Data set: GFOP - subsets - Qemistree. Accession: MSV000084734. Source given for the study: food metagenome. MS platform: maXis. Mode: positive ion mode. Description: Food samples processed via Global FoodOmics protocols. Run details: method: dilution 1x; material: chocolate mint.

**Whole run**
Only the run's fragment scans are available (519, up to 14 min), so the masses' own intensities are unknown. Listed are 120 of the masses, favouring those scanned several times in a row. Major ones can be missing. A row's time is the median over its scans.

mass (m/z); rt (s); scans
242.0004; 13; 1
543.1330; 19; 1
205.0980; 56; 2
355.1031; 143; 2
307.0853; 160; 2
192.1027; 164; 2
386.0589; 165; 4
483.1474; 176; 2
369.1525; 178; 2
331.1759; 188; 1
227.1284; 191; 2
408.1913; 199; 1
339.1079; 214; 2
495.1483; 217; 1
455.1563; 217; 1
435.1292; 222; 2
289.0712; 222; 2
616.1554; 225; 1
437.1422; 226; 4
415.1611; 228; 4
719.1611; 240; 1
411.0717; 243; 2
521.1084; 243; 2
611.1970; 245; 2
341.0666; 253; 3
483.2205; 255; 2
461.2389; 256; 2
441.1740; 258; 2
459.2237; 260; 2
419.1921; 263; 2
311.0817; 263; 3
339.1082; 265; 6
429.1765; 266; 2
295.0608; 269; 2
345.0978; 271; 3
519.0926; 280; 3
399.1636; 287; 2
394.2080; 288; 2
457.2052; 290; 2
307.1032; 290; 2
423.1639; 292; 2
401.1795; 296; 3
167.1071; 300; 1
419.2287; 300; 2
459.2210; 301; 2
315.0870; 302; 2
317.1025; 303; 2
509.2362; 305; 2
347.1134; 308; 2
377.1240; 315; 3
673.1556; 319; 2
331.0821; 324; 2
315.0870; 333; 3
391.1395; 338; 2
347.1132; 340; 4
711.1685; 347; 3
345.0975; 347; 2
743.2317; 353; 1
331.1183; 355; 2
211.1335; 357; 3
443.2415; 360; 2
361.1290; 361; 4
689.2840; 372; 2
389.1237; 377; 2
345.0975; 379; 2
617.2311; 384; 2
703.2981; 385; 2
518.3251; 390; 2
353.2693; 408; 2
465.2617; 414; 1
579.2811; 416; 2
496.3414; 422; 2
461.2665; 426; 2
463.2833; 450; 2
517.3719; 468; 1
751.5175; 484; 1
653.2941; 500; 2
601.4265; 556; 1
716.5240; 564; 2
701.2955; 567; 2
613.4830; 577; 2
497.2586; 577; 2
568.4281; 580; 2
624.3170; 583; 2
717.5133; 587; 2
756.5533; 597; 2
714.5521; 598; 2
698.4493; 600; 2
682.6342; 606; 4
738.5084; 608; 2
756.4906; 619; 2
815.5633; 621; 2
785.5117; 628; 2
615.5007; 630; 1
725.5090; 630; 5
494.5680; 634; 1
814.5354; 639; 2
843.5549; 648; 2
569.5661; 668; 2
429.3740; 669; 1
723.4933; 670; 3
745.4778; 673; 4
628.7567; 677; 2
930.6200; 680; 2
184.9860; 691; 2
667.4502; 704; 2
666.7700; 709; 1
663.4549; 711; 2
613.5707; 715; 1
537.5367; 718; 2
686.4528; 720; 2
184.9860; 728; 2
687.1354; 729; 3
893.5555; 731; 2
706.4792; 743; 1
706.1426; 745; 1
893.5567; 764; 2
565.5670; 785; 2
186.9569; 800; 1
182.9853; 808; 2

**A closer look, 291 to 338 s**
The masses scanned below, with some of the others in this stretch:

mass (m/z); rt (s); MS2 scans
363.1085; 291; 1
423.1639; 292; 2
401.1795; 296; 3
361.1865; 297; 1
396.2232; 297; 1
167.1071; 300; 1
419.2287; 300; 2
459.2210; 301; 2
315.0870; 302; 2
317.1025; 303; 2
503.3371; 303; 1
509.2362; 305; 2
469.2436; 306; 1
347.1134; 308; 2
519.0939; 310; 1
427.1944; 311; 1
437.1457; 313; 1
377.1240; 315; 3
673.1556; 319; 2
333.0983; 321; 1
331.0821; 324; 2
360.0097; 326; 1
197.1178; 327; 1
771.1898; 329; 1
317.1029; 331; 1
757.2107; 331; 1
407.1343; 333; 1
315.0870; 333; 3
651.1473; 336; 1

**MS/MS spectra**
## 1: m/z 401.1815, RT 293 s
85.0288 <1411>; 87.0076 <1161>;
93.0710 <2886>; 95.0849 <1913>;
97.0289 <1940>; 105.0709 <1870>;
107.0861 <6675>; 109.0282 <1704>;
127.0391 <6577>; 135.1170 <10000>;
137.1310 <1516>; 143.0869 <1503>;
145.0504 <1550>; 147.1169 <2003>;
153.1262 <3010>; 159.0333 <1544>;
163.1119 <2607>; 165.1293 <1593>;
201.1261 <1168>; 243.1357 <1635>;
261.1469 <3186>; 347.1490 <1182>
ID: Assigned product ions: 135.1170 C10H15+, 127.0391 C6H7O3+, 107.0861 C8H11+, 93.0710 C7H9+. Ion formula C19H29O9+; adduct and structure open.

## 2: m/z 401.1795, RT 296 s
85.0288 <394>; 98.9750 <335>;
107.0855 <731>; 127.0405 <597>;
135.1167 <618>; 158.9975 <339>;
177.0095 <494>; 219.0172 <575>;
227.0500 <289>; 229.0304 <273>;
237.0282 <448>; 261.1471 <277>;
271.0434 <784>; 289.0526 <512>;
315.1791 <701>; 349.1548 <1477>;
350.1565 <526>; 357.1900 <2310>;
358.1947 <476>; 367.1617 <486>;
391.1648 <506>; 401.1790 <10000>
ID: Fragment formulas: 357.1900 C16H30NaO7+, 315.1791 C14H28NaO6+, 289.0526 C9H14NaO9+, 271.0434 C9H12NaO8+, 135.1167 C10H15+, 107.0855 C8H11+. Ion C17H30NaO9+, likely [M+Na]+ of C17H30O9; structure open.

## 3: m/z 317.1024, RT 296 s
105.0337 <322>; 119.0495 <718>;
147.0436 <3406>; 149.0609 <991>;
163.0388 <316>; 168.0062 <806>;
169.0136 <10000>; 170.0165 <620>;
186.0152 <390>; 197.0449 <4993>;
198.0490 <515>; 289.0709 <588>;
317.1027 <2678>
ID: Fragments: 289.0709 C15H13O6+, 197.0449 C9H9O5+, 169.0136 C7H5O5+, 149.0609 C9H9O2+, 147.0436 C9H7O2+, 119.0495 C8H7O+. Ion C17H17O6+, likely [M+H]+ of C17H16O6; structure open.

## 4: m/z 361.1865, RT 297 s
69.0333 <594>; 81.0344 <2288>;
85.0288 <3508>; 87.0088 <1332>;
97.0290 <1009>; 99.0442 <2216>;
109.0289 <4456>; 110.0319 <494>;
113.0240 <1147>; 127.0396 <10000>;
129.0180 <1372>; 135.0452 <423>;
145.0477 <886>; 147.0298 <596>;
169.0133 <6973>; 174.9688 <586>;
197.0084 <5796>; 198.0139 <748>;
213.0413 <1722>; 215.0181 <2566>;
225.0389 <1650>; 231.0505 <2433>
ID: Fragment formulas: 169.0133 C7H5O5+, 127.0396 C6H7O3+. Ion C17H29O8+, likely [M+H]+ of C17H28O8; structure open.

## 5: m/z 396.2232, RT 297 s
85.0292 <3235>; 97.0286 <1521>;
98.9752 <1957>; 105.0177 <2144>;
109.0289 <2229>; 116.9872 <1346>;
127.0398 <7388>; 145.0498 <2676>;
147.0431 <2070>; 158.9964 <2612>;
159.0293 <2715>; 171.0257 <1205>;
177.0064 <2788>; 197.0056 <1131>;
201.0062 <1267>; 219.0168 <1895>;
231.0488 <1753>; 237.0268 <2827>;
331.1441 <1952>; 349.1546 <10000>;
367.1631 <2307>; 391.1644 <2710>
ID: Elutes with scan 2, and together they fit one molecule, C17H30O9, as [M+Na]+ there and [M+NH4]+ here. The ion is then C17H34NO9+.

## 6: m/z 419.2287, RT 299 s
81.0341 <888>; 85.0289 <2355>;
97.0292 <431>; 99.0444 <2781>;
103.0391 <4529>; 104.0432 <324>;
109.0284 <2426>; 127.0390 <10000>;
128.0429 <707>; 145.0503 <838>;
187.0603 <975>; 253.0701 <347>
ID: Peaks explained: 127.0390 C6H7O3+, 103.0391 C4H7O3+, 99.0444 C5H7O2+. Tentative composition C20H35O9+.
Ranked candidates for C20H36O10 [M+H-H2O]+:
- 0.24 CCCCCC(CC)OC1OC(COC(=O)CC(C)(O)CC(=O)O)C(O)C(O)C1O
- 0.76 not listed

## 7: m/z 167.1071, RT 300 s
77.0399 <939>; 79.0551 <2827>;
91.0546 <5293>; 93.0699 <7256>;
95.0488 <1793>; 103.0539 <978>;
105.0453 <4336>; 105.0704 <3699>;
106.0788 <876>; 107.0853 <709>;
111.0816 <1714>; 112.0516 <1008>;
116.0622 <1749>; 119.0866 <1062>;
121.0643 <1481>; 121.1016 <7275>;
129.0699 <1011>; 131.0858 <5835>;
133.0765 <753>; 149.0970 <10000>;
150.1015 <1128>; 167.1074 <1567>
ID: Fragment formulas: 149.0970 C10H13O+, 121.1016 C9H13+. Ion formula C10H15O2+; adduct and structure open.

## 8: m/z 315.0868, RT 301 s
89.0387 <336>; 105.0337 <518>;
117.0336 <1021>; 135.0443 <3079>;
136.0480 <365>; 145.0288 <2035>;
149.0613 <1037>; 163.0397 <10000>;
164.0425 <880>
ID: Assigned product ions: 163.0397 C9H7O3+, 145.0288 C9H5O2+, 135.0443 C8H7O2+, 117.0336 C8H5O+, 105.0337 C7H5O+. Ion C17H15O6+, likely [M+H]+ of C17H14O6; structure open.
Ranked candidates for C17H14O6 [M+H]+:
- 0.27 3,4-Dihydroxycinnamoyl-(Z)-2-(3,4-dihydroxyphenyl)ethenol, O=C(C=Cc1ccc(O)c(O)c1)OC=Cc1ccc(O)c(O)c1
- 0.06 O=C(C=Cc1ccc(O)c(O)c1)Cc1ccc(O)cc1C(=O)O
- 0.04 O=C(C=Cc1ccc(O)c(O)c1)OC=Cc1cc(O)cc(O)c1
- 0.63 not listed

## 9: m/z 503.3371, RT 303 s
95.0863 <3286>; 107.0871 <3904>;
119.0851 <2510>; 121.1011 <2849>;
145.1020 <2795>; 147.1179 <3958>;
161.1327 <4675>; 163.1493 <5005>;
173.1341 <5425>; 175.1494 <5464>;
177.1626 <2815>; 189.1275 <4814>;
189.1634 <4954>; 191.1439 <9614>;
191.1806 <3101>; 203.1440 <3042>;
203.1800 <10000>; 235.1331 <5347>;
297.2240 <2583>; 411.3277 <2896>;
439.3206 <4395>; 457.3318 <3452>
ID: Precursor loses CH2O2 to 457.3318, CH2O2 + H2O to 439.3206. Fragments: 235.1331 C14H19O3+, 203.1800 C15H23+, 191.1439 C13H19O+, 189.1634 C14H21+, 175.1494 C13H19+, 163.1493 C12H19+. Tentatively Medicagenic acid, CC1(C)CCC2(C(=O)O)CCC3(C)C(=CCC4C5(C)CC(O)C(O)C(C)(C(=O)O)C5CCC43C)C2C1 (C30H46O6, [M+H]+).
Ranked candidates for C30H46O6 [M+H]+:
- 0.68 Medicagenic acid, CC1(C)CCC2(C(=O)O)CCC3(C)C(=CCC4C5(C)CC(O)C(O)C(C)(C(=O)O)C5CCC43C)C2C1
- 0.32 not listed

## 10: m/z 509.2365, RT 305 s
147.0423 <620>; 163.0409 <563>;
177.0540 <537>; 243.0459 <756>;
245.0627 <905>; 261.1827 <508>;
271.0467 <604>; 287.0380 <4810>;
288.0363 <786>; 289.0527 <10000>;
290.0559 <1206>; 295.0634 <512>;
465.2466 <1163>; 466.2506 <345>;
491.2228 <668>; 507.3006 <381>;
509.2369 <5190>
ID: Ion C24H38NaO10+, likely [M+Na]+ of C24H38O10; structure open.

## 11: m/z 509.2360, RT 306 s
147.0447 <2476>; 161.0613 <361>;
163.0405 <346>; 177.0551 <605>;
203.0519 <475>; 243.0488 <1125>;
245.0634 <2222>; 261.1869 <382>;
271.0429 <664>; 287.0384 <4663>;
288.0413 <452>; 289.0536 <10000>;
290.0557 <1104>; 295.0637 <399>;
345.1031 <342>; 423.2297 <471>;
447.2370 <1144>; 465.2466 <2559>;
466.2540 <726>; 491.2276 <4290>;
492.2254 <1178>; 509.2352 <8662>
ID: Peaks explained: 491.2276 C24H36NaO9+, 465.2466 C23H38NaO8+, 289.0536 C9H14NaO9+, 287.0384 C9H12NaO9+, 245.0634 C8H14NaO7+, 147.0447 C9H7O2+. Ion C24H38NaO10+, likely [M+Na]+ of C24H38O10; structure open.

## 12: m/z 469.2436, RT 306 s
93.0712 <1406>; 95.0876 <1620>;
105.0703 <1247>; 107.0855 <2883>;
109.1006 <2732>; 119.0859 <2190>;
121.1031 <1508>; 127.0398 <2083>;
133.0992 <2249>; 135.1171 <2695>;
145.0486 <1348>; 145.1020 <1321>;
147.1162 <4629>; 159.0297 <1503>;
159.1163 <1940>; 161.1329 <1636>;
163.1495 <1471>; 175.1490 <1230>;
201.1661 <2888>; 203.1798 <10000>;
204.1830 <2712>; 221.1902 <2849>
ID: Ion formula C24H37O9+; adduct and structure open. A better scan would help confirm this.

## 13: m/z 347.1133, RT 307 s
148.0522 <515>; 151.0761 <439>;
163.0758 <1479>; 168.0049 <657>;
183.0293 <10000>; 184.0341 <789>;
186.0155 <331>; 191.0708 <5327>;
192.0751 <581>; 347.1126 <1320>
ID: Fragment formulas: 191.0708 C11H11O3+, 183.0293 C8H7O5+, 163.0758 C10H11O2+. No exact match. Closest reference: a known compound, COc1ccc2c(c1)OC(c1cccc(OC)c1OC)CC2=O ([M+H]+ 315.1227), shifted by +31.9898 (+O2). 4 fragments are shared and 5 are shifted. That gives C18H18O7 ([M+H]+). The link is tentative.

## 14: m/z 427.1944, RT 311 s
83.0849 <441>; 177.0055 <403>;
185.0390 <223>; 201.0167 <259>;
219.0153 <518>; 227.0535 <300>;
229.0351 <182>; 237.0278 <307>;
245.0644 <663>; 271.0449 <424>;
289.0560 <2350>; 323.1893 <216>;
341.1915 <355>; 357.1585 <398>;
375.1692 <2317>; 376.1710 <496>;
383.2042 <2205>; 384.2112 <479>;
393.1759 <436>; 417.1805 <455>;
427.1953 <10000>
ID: Precursor loses CO2 to 383.2042. Fragments: 383.2042 C18H32NaO7+, 245.0644 C8H14NaO7+, 227.0535 C8H12NaO6+, 83.0849 C6H11+. Tentative composition C19H32NaO9+.

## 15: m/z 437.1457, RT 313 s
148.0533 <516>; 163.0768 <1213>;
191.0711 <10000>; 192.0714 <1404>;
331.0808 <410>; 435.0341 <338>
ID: Peaks explained: 331.0808 C17H15O7+, 191.0711 C11H11O3+. Tentative composition C21H25O10+.

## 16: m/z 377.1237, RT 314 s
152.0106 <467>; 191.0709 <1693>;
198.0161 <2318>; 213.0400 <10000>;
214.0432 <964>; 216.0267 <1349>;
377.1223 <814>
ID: Fragment formulas: 213.0400 C9H9O6+, 191.0709 C11H11O3+. Ion C19H21O8+, likely [M+H]+ of C19H20O8; structure open.
Ranked candidates for C19H20O8 [M+H]+:
- 0.12 COc1ccc(C2CC(=O)c3c(O)c(OC)c(OC)c(O)c3O2)cc1OC (in silico)
- 0.04 COc1ccc(C2CC(=O)c3c(O)c(O)c(OC)c(OC)c3O2)cc1OC (in silico)
- 0.03 COc1ccc(C2CC(=O)c3c(O)c(OC)c(O)c(OC)c3O2)cc1OC (in silico)
- 0.81 not listed

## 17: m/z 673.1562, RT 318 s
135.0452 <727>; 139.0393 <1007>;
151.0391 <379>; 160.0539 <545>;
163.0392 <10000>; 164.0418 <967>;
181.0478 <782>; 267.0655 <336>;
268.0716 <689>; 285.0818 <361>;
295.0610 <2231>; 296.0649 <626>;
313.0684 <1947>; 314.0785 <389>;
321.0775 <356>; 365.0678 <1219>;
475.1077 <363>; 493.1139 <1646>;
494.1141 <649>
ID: Tentative composition C35H29O14+. A better scan would help confirm this.

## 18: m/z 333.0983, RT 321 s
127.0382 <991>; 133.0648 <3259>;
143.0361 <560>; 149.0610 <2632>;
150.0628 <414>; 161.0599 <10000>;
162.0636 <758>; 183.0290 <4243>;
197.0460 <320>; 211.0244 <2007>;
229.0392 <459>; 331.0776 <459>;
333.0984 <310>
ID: Peaks explained: 183.0290 C8H7O5+, 161.0599 C10H9O2+. Tentative composition C17H17O7+.

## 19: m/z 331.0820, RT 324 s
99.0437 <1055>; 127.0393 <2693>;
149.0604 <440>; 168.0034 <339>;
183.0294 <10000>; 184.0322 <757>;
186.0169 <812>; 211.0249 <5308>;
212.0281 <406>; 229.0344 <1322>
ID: Fragments: 229.0344 C9H9O7+, 211.0249 C9H7O6+, 183.0294 C8H7O5+, 149.0604 C9H9O2+, 127.0393 C6H7O3+, 99.0437 C5H7O2+. Ion formula C17H15O7+; adduct and structure open.

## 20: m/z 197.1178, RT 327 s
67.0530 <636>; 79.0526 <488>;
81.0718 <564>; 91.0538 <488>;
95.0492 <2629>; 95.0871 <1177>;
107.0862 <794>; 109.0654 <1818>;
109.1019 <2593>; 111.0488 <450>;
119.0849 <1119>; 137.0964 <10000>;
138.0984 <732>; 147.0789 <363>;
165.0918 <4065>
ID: Precursor loses CH4O to 165.0918, C2H4O2 to 137.0964. Peaks explained: 165.0918 C10H13O2+, 137.0964 C9H13O+, 95.0492 C6H7O+. Ion C11H17O3+, likely [M+H]+ of C11H16O3; structure open.

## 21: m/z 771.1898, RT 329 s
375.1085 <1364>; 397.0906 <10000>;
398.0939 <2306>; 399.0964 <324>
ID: Peaks explained: 397.0906 C19H18NaO8+, 375.1085 C19H19O8+. Ion formula C38H36NaO16+; adduct and structure open.

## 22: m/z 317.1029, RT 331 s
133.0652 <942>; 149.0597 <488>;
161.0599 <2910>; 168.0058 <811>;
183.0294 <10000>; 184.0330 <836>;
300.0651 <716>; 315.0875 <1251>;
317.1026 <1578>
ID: Assigned product ions: 183.0294 C8H7O5+, 161.0599 C10H9O2+. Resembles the [M+H]+ spectrum of isosakuranetin (COc1ccc(C2CC(=O)c3c(O)cc(O)cc3O2)cc1, m/z 287.0914); the precursor differs by +CH2O. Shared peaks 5, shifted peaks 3. Formula C17H16O6, [M+H]+. The formula is firmer than the structure.

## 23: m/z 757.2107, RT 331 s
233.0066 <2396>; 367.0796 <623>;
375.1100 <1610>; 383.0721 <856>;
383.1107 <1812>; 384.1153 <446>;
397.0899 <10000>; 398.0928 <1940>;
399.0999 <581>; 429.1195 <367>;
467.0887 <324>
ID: Formula candidates: C33H42O18P+, score 0.24.

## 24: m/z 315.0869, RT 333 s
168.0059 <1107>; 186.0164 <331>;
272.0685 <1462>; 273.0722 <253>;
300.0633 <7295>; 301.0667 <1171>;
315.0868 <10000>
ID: Ion formula C17H15O6+; adduct and structure open.

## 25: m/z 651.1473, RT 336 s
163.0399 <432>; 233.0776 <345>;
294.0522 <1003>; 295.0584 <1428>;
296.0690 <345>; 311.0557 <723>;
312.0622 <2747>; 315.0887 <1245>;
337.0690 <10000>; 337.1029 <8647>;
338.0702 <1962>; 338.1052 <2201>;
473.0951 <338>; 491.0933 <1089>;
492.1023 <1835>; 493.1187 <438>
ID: Tentative composition C34H28NaO12+. A better scan would help confirm this.

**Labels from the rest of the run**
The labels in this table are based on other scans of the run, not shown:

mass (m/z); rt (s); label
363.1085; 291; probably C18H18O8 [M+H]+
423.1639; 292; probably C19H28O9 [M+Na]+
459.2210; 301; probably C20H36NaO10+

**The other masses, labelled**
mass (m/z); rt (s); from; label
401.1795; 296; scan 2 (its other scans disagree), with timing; probably [M+Na]+ of the molecule that gives 396.2232 (C17H30O9)
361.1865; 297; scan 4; probably C17H28O8 [M+H]+
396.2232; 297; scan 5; probably C17H30O9 [M+NH4]+ (the spectrum may be mixed)
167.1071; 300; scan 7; C10H15O2+
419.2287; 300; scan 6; tentatively C20H35O9+
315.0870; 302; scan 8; probably C17H14O6 [M+H]+
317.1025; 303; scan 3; probably C17H16O6 [M+H]+
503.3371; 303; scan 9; tentatively Medicagenic acid, C30H46O6 [M+H]+
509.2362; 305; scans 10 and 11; probably C24H38O10 [M+Na]+
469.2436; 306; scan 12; probably C24H37O9+
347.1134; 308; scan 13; probably C18H18O7 [M+H]+
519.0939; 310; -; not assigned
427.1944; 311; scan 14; tentatively C19H32NaO9+
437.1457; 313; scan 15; tentatively C21H25O10+
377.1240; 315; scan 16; probably C19H20O8 [M+H]+
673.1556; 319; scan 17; tentatively C35H29O14+
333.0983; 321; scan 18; tentatively C17H17O7+
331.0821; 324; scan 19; C17H15O7+
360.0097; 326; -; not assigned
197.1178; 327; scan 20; probably C11H16O3 [M+H]+
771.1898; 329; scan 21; C38H36NaO16+
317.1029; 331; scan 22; probably C17H16O6 [M+H]+
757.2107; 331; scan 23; not assigned
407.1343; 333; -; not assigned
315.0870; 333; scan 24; C17H15O6+
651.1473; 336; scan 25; tentatively C34H28NaO12+

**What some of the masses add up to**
- At 297 s, 2 masses probably come from one molecule, C17H30O9: 396.2232 [M+NH4]+ and 401.1795 [M+Na]+.